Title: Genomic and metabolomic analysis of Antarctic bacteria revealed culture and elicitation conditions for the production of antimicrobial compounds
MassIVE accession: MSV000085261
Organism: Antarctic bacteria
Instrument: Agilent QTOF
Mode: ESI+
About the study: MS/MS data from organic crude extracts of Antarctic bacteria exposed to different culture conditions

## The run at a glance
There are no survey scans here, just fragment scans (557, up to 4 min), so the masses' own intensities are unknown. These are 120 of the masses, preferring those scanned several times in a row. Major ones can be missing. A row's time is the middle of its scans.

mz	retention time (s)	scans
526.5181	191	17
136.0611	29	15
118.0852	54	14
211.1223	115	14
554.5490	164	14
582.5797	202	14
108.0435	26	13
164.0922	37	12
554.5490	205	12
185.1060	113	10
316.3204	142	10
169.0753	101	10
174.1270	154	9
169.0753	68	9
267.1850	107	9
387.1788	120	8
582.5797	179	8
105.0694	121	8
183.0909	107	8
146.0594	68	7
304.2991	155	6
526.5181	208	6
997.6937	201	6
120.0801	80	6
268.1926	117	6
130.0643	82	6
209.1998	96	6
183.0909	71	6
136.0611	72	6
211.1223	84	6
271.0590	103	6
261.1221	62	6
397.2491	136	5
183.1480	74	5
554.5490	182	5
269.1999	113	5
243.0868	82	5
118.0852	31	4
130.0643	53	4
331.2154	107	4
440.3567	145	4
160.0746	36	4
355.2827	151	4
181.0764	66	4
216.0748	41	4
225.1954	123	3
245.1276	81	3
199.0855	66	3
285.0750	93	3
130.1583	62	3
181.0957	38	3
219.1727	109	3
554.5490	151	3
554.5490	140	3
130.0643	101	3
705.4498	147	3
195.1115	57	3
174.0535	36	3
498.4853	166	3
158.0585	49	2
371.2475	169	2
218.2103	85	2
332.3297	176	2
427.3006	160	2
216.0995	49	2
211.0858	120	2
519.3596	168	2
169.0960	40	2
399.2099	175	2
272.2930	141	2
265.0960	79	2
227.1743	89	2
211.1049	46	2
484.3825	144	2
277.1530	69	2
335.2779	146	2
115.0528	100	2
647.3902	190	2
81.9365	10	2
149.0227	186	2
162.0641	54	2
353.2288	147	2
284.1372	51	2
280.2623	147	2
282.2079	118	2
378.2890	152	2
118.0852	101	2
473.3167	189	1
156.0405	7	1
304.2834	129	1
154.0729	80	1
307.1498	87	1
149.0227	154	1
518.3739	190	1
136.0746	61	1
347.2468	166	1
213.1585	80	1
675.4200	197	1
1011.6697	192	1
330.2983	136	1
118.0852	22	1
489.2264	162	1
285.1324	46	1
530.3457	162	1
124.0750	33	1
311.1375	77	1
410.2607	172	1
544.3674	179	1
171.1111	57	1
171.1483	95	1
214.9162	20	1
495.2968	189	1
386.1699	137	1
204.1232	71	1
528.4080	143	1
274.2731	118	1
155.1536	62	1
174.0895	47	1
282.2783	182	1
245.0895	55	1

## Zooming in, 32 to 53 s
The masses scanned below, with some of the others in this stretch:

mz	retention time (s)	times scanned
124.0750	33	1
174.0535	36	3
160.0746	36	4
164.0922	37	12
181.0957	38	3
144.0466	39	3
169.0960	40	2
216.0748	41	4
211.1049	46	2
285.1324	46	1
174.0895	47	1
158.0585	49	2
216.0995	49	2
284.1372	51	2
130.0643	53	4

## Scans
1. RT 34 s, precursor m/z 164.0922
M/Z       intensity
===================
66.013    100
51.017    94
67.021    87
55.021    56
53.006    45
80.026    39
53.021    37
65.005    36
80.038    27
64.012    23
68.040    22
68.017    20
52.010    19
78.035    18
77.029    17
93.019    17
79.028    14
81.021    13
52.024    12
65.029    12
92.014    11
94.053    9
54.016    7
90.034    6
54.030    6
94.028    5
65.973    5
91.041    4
The ion is C7H10N5+. A better scan would help confirm this. Some main peaks are unassigned, so the spectrum may be mixed.

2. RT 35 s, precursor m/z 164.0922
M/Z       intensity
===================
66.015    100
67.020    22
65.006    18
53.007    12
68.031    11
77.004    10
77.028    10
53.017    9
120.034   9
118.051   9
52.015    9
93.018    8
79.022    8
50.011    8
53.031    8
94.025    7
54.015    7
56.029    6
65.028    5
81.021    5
The ion is C7H10N5+. A better scan would help confirm this. Some main peaks are unassigned, so the spectrum may be mixed.

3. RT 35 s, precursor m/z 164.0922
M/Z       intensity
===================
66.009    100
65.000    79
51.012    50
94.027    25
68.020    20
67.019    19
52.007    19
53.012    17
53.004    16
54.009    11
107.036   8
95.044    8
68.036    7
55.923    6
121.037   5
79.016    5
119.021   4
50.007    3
The ion is C7H10N5+. A better scan would help confirm this. Some main peaks are unassigned, so the spectrum may be mixed.

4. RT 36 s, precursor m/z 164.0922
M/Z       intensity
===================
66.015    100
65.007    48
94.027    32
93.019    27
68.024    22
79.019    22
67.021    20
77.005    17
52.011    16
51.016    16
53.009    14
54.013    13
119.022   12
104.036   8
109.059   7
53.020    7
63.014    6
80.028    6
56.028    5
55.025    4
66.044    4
The ion is C7H10N5+. A better scan would help confirm this. Some main peaks are unassigned, so the spectrum may be mixed.

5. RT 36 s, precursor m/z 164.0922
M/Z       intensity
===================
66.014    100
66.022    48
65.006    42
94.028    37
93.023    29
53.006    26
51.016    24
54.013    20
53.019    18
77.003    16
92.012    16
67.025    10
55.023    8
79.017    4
The ion is C7H10N5+. A better scan would help confirm this. Some main peaks are unassigned, so the spectrum may be mixed.

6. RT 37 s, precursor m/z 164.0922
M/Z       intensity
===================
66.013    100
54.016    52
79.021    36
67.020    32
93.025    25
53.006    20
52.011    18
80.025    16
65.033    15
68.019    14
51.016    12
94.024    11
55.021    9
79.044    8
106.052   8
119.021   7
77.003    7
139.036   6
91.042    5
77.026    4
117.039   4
The ion is C7H10N5+. A better scan would help confirm this. Some main peaks are unassigned, so the spectrum may be mixed.

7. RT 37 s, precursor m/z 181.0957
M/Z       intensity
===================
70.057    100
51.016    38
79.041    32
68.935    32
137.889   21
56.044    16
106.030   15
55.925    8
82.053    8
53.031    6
Best ion formula, uncertain: C9H13N2O2+. A better scan would help confirm this. Some main peaks are unassigned, so the spectrum may be mixed.

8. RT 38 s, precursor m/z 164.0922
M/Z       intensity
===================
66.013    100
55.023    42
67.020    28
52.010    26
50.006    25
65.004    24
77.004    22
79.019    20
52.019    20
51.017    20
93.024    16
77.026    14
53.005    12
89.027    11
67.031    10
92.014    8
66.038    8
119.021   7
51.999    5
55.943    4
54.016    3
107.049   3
The ion is C7H10N5+. A better scan would help confirm this. Some main peaks are unassigned, so the spectrum may be mixed.

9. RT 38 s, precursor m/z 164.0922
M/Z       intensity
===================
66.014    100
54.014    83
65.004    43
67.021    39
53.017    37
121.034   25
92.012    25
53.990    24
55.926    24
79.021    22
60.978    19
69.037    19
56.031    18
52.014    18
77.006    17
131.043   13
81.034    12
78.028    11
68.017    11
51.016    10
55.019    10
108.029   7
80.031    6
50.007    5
The ion is C7H10N5+. A better scan would help confirm this. Some main peaks are unassigned, so the spectrum may be mixed.

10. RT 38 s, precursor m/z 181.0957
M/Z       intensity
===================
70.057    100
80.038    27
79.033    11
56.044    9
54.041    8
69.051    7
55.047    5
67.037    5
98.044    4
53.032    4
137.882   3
The ion is C9H13N2O2+. A better scan would help confirm this. Some main peaks are unassigned, so the spectrum may be mixed.

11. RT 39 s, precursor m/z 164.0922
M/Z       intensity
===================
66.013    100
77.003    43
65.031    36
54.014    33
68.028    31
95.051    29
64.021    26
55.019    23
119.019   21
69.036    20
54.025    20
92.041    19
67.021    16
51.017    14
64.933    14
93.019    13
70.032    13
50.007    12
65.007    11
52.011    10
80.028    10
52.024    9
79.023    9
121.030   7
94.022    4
The ion is C7H10N5+. A better scan would help confirm this. Some main peaks are unassigned, so the spectrum may be mixed.

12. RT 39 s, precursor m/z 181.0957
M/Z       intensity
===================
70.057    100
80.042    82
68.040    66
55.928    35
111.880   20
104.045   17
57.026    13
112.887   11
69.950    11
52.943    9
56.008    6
The ion is C9H13N2O2+. A better scan would help confirm this. Some main peaks are unassigned, so the spectrum may be mixed.

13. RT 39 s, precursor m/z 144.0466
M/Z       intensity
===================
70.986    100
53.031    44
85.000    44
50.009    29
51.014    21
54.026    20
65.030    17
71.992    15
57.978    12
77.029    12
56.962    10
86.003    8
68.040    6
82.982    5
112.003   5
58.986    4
Best ion formula, uncertain: C6H10NOS+. A better scan would help confirm this. Some main peaks are unassigned, so the spectrum may be mixed.

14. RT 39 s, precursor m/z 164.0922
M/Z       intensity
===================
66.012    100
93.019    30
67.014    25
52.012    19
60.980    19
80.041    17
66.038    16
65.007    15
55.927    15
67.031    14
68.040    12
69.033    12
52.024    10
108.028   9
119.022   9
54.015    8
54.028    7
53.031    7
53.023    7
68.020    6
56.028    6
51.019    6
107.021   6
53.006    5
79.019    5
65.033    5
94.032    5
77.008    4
The ion is C7H10N5+. A better scan would help confirm this. Some main peaks are unassigned, so the spectrum may be mixed.

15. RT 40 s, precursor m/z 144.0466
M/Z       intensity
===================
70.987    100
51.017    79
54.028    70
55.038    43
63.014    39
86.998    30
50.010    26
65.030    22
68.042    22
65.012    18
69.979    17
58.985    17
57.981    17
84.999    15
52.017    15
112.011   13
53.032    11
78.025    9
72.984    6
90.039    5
Best ion formula, uncertain: C6H10NOS+. Some main peaks are unassigned, so the spectrum may be mixed.

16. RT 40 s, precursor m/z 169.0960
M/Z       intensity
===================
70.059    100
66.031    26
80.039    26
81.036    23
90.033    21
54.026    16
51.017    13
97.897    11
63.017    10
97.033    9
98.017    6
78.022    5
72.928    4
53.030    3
Best ion formula, uncertain: C8H13N2O2+. A better scan would help confirm this. Some main peaks are unassigned, so the spectrum may be mixed.

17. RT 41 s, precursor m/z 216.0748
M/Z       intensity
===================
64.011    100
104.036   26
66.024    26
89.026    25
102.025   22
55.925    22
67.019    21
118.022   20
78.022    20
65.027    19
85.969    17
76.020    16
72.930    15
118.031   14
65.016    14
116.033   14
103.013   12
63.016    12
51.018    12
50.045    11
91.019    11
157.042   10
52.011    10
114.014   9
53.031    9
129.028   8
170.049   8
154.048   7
Best ion formula, uncertain: C11H10N3O2+. A better scan would help confirm this. Some main peaks are unassigned, so the spectrum may be mixed.

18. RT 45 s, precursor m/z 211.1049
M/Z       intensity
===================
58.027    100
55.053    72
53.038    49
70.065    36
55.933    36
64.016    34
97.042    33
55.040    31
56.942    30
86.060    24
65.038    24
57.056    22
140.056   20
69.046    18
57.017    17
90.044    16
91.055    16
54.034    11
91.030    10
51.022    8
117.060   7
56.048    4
Best ion formula, uncertain: C10H15N2O3+. A better scan would help confirm this.
Fragment ions: 91.055 = C7H7+ | 91.030 = C5H3N2+ | 86.060 = C4H8NO+ | 70.065 = C4H8N+ | 65.038 = C5H5+ | 58.027 = C2H4NO+ | 55.053 = C4H7+ | 54.034 = C3H4N+ | 53.038 = C4H5+ | 51.022 = C4H3+

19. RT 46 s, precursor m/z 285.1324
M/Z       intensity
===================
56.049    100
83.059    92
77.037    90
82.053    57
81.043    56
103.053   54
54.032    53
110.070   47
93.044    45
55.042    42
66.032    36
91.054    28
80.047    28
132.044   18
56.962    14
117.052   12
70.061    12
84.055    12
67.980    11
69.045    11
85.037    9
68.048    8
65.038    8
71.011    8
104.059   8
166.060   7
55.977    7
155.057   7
Losses from the precursor: C8H13NO5 to 82.053. Small ions: 91.054 C7H7+, 71.011 C3H3O2+, 69.045 C3H5N2+, 56.049 C3H6N+, 54.032 C3H4N+. Commonly read as 91.054 (benzyl or tropylium), though other structures fit. Ranked ion formulas (unconfirmed): C15H17N4O2+ 0.11.

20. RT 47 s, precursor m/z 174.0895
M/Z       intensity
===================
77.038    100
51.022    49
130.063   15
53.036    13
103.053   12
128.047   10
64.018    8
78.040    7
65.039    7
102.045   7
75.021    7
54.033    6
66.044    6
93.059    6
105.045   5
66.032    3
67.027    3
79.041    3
Best ion formula, uncertain: C11H12NO+.
Fragment ions: 128.047 = C9H6N+ | 103.053 = C8H7+ | 77.038 = C6H5+ | 65.039 = C5H5+ | 64.018 = C4H2N+ | 54.033 = C3H4N+ | 51.022 = C4H3+

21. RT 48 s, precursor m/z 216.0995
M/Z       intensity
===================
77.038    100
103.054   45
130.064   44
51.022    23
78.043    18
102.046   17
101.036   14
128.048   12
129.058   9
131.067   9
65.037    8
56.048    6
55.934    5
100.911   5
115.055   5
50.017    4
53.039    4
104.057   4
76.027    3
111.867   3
Likely formula C13H13NO2 ([M+H]+, ion C13H14NO2+).
Chance of each structure for C13H13NO2 [M+H]+: prop-2-enyl 2-(1H-indol-3-yl)acetate, C=CCOC(=O)Cc1c[nH]c2ccccc12 0.10 | not listed 0.90
Fragment ions: 130.064 = C9H8N+ | 128.048 = C9H6N+ | 115.055 = C9H7+ | 103.054 = C8H7+ | 77.038 = C6H5+ | 65.037 = C5H5+ | 56.048 = C3H6N+ | 51.022 = C4H3+

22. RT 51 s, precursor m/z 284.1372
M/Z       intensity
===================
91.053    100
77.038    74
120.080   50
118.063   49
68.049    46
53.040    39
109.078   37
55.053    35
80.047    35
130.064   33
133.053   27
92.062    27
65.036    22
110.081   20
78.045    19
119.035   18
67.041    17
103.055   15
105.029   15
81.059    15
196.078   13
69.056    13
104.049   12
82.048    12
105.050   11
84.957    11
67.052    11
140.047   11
Likely formula C16H17N3O2 ([M+H]+, ion C16H18N3O2+).
Fragment ions: 130.064 = C9H8N+ | 120.080 = C8H10N+ | 104.049 = C7H6N+ | 103.055 = C8H7+ | 91.053 = C7H7+ | 77.038 = C6H5+ | 68.049 = C4H6N+ | 55.053 = C4H7+ | 53.040 = C4H5+

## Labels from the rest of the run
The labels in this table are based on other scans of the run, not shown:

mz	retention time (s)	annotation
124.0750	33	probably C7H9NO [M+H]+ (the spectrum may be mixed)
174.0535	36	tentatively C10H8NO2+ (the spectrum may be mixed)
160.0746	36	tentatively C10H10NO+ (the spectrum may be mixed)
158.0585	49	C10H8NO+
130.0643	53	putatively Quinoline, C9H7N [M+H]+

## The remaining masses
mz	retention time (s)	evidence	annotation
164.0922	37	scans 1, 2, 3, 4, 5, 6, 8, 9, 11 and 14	probably C7H10N5+ (the spectrum may be mixed)
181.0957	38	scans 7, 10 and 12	tentatively C9H13N2O2+ (the spectrum may be mixed)
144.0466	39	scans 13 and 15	tentatively C6H10NOS+ (the spectrum may be mixed)
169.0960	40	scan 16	tentatively C8H13N2O2+ (the spectrum may be mixed)
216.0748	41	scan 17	tentatively C11H10N3O2+ (the spectrum may be mixed)
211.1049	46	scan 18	tentatively C10H15N2O3+
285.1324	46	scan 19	unknown
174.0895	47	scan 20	tentatively C11H12NO+
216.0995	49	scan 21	probably C13H13NO2 [M+H]+
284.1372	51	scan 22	probably C16H17N3O2 [M+H]+